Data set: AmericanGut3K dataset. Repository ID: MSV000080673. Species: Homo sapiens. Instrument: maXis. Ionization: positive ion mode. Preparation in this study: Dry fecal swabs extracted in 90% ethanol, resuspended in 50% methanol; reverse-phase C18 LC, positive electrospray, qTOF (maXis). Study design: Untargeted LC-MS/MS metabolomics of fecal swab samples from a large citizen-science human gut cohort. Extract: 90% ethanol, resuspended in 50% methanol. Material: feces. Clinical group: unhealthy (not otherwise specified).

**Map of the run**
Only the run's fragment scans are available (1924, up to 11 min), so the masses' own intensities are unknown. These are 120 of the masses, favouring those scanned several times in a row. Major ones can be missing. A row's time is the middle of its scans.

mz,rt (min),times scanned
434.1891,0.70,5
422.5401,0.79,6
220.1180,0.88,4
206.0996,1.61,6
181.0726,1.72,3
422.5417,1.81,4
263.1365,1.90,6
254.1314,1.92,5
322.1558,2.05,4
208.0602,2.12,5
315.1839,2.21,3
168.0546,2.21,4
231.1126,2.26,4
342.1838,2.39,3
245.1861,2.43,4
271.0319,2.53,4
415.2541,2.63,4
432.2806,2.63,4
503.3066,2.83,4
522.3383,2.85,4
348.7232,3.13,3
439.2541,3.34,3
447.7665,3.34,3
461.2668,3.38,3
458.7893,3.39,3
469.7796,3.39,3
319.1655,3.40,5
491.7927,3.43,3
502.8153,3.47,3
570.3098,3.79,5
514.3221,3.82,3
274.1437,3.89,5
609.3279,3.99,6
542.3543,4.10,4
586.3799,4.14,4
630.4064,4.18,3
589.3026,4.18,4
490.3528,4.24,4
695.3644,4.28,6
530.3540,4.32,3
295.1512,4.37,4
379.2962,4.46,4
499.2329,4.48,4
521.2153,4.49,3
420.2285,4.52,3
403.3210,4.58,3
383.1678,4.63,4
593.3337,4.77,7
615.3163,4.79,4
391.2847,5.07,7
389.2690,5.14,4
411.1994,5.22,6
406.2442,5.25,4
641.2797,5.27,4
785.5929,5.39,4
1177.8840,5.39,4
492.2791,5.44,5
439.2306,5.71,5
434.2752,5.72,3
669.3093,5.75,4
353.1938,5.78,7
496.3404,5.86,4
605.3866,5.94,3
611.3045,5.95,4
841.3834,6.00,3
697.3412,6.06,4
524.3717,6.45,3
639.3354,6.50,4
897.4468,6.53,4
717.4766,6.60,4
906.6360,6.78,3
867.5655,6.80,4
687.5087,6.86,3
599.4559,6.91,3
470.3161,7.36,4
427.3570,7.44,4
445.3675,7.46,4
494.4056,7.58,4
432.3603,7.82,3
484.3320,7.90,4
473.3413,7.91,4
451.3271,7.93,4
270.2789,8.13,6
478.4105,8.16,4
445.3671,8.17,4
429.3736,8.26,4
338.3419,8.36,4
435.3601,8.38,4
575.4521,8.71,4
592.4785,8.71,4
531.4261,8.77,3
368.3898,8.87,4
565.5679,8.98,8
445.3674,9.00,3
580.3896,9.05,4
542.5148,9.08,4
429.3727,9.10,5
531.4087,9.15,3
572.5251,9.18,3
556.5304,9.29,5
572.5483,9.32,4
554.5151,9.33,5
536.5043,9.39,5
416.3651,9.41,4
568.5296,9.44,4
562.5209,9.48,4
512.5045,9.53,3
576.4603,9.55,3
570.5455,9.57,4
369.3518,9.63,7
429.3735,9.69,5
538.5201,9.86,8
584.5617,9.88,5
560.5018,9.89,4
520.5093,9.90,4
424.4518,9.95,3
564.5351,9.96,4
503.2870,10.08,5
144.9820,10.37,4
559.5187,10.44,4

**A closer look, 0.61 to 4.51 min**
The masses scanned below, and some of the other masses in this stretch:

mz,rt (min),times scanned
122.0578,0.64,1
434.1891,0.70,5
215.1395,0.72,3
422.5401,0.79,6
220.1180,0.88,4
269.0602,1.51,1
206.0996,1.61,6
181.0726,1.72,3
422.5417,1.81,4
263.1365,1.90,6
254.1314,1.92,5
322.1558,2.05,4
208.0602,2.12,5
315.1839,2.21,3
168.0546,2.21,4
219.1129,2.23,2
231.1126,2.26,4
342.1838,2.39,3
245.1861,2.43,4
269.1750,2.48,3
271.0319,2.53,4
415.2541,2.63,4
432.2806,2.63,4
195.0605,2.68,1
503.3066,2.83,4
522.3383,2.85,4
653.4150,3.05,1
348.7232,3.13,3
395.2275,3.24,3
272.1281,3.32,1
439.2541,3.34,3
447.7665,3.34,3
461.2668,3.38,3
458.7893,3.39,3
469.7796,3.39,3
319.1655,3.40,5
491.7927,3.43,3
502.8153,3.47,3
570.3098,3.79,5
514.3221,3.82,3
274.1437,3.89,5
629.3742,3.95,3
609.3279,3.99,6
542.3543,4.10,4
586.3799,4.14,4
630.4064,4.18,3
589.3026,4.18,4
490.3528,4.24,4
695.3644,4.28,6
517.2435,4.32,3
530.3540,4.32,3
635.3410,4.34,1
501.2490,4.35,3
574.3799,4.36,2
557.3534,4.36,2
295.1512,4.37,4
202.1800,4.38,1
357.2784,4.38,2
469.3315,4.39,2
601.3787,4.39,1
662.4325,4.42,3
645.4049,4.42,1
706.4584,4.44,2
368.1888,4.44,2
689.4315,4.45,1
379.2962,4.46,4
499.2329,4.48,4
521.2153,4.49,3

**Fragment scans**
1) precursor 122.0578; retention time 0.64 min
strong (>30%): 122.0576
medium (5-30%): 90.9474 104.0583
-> Ion formula probably C5H9NNaO+. Another ion of the same compound would help confirm this.

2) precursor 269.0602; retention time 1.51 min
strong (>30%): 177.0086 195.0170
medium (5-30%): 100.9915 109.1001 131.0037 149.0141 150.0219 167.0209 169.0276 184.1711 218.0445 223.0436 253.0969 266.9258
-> Likely metal adduct ion.

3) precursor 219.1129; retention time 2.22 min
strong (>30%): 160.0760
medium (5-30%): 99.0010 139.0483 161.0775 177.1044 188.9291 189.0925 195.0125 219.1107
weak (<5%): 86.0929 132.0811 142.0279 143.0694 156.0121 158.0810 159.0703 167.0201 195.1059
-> Ion C12H15N2O2+, likely [M+H]+ of C12H14N2O2; structure open.
Chance of each structure for C12H14N2O2 [M+H]+:
26% N-Acetylserotonin, CC(=O)NCCc1c[nH]c2ccc(O)cc12
74% none of these
Fragment ions:
219.1107 C12H15N2O2+ precursor
160.0760 C10H10NO+ (loss of C2H5NO)
132.0811 C9H10N+ (loss of C3H5NO2)

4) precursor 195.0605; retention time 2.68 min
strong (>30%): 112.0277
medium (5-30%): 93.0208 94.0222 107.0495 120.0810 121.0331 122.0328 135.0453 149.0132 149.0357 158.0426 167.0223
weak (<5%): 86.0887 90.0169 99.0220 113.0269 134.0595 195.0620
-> Low-mass fragments fit 120.0810 C8H10N+, 107.0495 C7H7O+.

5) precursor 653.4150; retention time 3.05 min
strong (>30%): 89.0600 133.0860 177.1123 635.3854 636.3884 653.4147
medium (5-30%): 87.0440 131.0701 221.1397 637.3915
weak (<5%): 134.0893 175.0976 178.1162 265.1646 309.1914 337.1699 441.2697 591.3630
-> Precursor ion composition C33H62N2NaO7S+; no structure assigned.
Fragment ions:
653.4147 C33H62N2NaO7S+ precursor
265.1646 C12H25O6+
131.0701 C6H11O3+
87.0440 C4H7O2+

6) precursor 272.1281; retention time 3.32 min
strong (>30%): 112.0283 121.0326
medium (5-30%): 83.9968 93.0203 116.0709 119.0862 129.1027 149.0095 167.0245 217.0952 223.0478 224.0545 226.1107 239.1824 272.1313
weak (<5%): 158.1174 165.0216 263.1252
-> Ion formula probably C16H18NO3+. Much of the strong signal is not assigned to this ion.

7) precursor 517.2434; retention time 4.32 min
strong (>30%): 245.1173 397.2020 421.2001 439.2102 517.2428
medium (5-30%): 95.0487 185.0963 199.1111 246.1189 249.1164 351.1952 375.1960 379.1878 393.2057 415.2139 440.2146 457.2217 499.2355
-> Ion C28H37O9+, likely [M+H]+ of C28H36O9; structure open.
Fragment ions:
517.2428 C28H37O9+ precursor
457.2217 C26H33O7+ (loss of C2H4O2)
439.2102 C26H31O6+ (loss of C2H6O3)
421.2001 C26H29O5+
397.2020 C24H29O5+ (loss of C4H8O4)
393.2057 C25H29O4+ (loss of C3H8O5)
375.1960 C25H27O3+
351.1952 C23H27O3+ (loss of C5H10O6)
245.1173 C15H17O3+
199.1111 C14H15O+
185.0963 C13H13O+
95.0487 C6H7O+

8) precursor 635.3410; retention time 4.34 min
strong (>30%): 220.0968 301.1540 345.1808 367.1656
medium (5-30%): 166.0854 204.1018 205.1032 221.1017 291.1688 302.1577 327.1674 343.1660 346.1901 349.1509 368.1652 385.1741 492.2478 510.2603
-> Ion formula probably C33H48N4NaO7+. Another ion of the same compound would help confirm this.
Fragment ions:
385.1741 C19H26N2NaO5+
349.1509 C16H21N4O5+
346.1901 C20H25N3NaO+
345.1808 C19H25N2O4+
301.1540 C17H21N2O3+
291.1688 C14H24N2NaO3+
220.0968 C12H14NO3+
204.1018 C12H14NO2+

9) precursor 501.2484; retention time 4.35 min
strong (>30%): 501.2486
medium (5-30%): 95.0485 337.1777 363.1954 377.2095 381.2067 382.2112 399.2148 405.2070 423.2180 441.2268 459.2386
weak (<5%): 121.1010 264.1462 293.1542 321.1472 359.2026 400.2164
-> Ion formula probably C28H37O8+.
Fragment ions:
501.2486 C28H37O8+ precursor
459.2386 C26H35O7+ (loss of C2H2O)
441.2268 C26H33O6+ (loss of C2H4O2)
423.2180 C26H31O5+ (loss of C2H6O3)
405.2070 C26H29O4+
381.2067 C24H29O4+ (loss of C4H8O4)
363.1954 C24H27O3+ (loss of C4H10O5)
293.1542 C20H21O2+
121.1010 C9H13+
95.0485 C6H7O+

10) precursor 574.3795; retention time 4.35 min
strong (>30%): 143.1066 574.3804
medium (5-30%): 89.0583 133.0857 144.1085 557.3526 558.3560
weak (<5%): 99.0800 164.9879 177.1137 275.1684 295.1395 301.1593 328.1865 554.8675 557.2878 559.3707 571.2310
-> Tentatively CCCCCC(=O)OCCOCCOCCOCCOCCOCCOCCOCCOCCOCCO (C26H52O12, [M+NH4]+). Likely class: Fatty Acyls.
Chance of each structure for C26H52O12 [M+NH4]+:
68% CCCCCC(=O)OCCOCCOCCOCCOCCOCCOCCOCCOCCOCCO
4% CCC(C)(C)C(=O)OCCOCCOCCOCCOCCOCCOCCOCCOCCOCCO
28% none of these
Fragment ions:
574.3804 C26H56NO12+ precursor
557.3526 C26H53O12+ (loss of NH3)
143.1066 C8H15O2+
133.0857 C6H13O3+
99.0800 C6H11O+

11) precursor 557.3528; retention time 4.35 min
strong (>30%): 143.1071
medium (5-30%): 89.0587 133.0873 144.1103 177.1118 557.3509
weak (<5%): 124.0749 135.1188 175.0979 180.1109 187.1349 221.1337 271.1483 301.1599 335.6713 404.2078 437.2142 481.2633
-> Comes out with scan 10, and the two masses fit one molecule, C26H52O12, as [M+NH4]+ there and [M+H]+ here. The ion is then C26H53O12+.
Fragment ions:
557.3509 C26H53O12+ precursor
177.1118 C8H17O4+
143.1071 C8H15O2+

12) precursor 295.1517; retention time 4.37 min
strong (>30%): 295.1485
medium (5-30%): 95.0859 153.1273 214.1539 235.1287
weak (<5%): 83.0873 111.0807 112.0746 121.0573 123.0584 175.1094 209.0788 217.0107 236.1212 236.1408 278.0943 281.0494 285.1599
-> Low-mass fragments fit 153.1273 C10H17O+, 111.0807 C7H11O+, 95.0859 C7H11+.

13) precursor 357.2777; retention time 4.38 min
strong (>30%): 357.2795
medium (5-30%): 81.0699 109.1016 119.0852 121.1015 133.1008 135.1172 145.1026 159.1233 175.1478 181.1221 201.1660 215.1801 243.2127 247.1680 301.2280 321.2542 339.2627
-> Ion formula probably C24H37O2+.

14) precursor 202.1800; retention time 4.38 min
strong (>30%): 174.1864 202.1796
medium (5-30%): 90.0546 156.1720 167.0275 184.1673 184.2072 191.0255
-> Composition C11H24NO2+; not identified further. A better scan would help confirm this.

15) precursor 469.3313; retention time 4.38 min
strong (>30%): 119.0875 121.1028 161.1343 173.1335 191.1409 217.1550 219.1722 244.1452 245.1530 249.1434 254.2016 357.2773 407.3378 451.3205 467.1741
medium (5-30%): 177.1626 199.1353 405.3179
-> Neutral losses: H2O to 451.3205.

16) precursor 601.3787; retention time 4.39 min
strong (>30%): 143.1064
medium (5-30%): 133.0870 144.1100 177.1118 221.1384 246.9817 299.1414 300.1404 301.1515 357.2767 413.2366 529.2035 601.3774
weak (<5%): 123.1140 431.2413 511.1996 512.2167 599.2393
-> Ion formula probably C28H57O13+.
Chance of each structure for C28H56O13 [M+H]+:
14% CCC(C)(C)C(=O)OCCOCCOCCOCCOCCOCCOCCOCCOCCOCCOCCO
86% none of these
Fragment ions:
601.3774 C28H57O13+ precursor
221.1384 C10H21O5+
177.1118 C8H17O4+
143.1064 C8H15O2+

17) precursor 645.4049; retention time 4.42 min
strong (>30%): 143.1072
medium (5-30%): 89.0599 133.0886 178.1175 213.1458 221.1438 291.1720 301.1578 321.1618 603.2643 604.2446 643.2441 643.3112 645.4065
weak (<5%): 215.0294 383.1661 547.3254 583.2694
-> Composition C30H61O14+; not identified further. A better scan would help confirm this.
Fragment ions:
645.4065 C30H61O14+ precursor
301.1578 C22H21O+
143.1072 C8H15O2+
89.0599 C4H9O2+

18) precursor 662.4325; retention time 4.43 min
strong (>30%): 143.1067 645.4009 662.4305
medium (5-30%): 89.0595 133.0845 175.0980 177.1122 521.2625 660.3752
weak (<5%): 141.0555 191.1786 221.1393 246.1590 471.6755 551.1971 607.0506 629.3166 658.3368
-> Ion formula probably C30H64NO14+.
Fragment ions:
662.4305 C30H64NO14+ precursor
221.1393 C10H21O5+
191.1786 C14H23+
177.1122 C8H17O4+
143.1067 C8H15O2+
141.0555 C7H9O3+
89.0595 C4H9O2+

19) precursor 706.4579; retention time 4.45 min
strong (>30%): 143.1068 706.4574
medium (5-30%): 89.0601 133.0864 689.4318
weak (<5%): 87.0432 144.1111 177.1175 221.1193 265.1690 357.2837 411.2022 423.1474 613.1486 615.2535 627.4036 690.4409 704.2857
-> Ion formula probably C32H68NO15+.
Fragment ions:
706.4574 C32H68NO15+ precursor
689.4318 C32H65O15+ (loss of NH3)
143.1068 C8H15O2+
133.0864 C6H13O3+
89.0601 C4H9O2+
87.0432 C4H7O2+

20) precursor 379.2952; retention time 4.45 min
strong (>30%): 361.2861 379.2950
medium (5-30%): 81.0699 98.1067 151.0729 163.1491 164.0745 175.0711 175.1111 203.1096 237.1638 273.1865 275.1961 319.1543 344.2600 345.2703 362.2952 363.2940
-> Ion formula probably C22H39N2O3+.
Fragment ions:
379.2950 C22H39N2O3+ precursor
361.2861 C22H37N2O2+ (loss of H2O)
344.2600 C22H34NO2+ (loss of H2O + NH3)
175.1111 C12H15O+
163.1491 C12H19+
81.0699 C6H9+

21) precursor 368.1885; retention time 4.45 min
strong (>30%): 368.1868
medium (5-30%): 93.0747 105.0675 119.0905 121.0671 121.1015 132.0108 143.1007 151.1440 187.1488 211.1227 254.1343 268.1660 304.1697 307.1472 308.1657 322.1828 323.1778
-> Neutral losses: CH2O2 to 322.1828. Low-mass fragments fit 121.1015 C9H13+.

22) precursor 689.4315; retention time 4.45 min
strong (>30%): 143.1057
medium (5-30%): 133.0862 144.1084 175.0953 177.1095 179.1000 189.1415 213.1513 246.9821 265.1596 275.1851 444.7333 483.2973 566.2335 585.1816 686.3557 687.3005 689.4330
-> Ion formula probably C32H65O15+. Another ion of the same compound would help confirm this.

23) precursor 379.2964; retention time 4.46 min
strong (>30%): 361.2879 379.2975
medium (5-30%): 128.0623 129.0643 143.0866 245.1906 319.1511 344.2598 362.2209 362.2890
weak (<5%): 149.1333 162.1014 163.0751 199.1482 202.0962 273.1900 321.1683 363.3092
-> Ion formula probably C22H39N2O3+. A better scan would help confirm this.

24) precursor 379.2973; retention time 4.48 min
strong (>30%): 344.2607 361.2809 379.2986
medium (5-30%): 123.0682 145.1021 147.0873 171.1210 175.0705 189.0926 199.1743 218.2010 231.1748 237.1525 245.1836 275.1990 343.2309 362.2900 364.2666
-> Neutral losses: H2O + NH3 to 344.2607.

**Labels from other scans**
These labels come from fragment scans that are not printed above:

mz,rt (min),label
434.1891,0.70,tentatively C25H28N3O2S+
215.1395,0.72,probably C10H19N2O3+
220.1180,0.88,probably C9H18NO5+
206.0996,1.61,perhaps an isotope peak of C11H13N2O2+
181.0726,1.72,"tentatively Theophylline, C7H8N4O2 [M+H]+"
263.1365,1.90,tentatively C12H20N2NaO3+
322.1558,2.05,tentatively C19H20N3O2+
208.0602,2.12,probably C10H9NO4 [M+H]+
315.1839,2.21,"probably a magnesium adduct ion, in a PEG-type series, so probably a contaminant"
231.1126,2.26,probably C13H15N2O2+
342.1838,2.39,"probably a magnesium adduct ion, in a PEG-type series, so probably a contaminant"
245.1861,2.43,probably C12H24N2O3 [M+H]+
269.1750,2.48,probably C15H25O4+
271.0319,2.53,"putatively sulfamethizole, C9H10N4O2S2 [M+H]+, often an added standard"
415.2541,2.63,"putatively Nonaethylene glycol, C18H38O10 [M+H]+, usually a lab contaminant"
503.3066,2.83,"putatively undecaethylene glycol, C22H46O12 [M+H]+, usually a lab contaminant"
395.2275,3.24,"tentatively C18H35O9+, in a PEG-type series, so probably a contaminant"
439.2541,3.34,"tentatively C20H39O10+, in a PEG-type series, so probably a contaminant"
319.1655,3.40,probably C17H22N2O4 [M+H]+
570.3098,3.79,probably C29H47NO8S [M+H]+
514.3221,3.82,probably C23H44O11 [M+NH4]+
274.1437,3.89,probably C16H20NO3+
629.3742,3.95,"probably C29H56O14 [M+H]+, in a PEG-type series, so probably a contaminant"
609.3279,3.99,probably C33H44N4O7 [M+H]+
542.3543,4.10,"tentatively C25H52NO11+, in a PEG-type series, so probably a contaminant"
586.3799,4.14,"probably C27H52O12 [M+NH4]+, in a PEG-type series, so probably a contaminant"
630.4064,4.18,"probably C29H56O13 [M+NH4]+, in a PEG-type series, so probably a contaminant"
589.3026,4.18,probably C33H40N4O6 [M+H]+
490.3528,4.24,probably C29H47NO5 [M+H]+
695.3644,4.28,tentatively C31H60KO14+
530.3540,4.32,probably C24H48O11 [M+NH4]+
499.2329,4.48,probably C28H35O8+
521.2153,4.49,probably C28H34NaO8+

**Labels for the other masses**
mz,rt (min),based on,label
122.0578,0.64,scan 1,tentatively C5H9NNaO+
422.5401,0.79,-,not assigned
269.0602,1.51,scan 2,probably a metal adduct ion
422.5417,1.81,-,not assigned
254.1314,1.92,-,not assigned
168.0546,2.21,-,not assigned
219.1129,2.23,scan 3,probably C12H14N2O2 [M+H]+
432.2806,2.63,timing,"probably [M+NH4]+ of the molecule that gives 415.2541 (putatively Nonaethylene glycol), usually a lab contaminant"
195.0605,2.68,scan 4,not assigned
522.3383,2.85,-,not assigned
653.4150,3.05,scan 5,C33H62N2NaO7S+
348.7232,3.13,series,"likely a PEG-type polymer or detergent, in a series with steps of C2H4O"
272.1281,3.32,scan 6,tentatively C16H18NO3+ (the spectrum may be mixed)
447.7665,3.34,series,"likely a PEG-type polymer or detergent, in a series with steps of C2H4O"
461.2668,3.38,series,"likely a PEG-type polymer or detergent, in a series with steps of C2H4O"
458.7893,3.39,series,"likely a PEG-type polymer or detergent, in a series with steps of C2H4O"
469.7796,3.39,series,"likely a PEG-type polymer or detergent, in a series with steps of C2H4O"
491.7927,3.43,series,"likely a PEG-type polymer or detergent, in a series with steps of C2H4O"
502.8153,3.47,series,"likely a PEG-type polymer or detergent, in a series with steps of C2H4O"
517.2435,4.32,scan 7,probably C28H36O9 [M+H]+
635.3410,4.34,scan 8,tentatively C33H48N4NaO7+
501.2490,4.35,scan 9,tentatively C28H37O8+
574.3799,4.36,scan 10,"tentatively CCCCCC(=O)OCCOCCOCCOCCOCCOCCOCCOCCOCCOCCO, C26H52O12 [M+NH4]+, usually a lab contaminant"
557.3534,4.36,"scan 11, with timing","probably [M+H]+ of the molecule that gives 574.3799 (tentatively CCCCCC(=O)OCCOCCOCCOCCOCCOCCOCCOCCOCCOCCO), usually a lab contaminant"
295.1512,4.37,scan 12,not assigned
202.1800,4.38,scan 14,probably C11H24NO2+
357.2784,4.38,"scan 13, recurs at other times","tentatively C24H37O2+ (perhaps background, or a peak's tail)"
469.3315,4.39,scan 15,not assigned
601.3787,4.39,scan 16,"tentatively C28H57O13+, in a PEG-type series, so probably a contaminant"
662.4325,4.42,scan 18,tentatively C30H64NO14+
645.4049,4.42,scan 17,"probably C30H61O14+, in a PEG-type series, so probably a contaminant"
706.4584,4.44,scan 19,tentatively C32H68NO15+
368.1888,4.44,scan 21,not assigned
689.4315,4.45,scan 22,"tentatively C32H65O15+, in a PEG-type series, so probably a contaminant"
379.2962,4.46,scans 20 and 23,tentatively C22H39N2O3+

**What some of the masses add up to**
- At 2.63 min, 2 masses probably come from one molecule, putatively Nonaethylene glycol (C18H38O10), usually a lab contaminant: 415.2541 [M+H]+ and 432.2806 [M+NH4]+.
- At 4.36 min, 2 masses probably come from one molecule, tentatively CCCCCC(=O)OCCOCCOCCOCCOCCOCCOCCOCCOCCOCCO (C26H52O12), usually a lab contaminant: 574.3799 [M+NH4]+ and 557.3534 [M+H]+.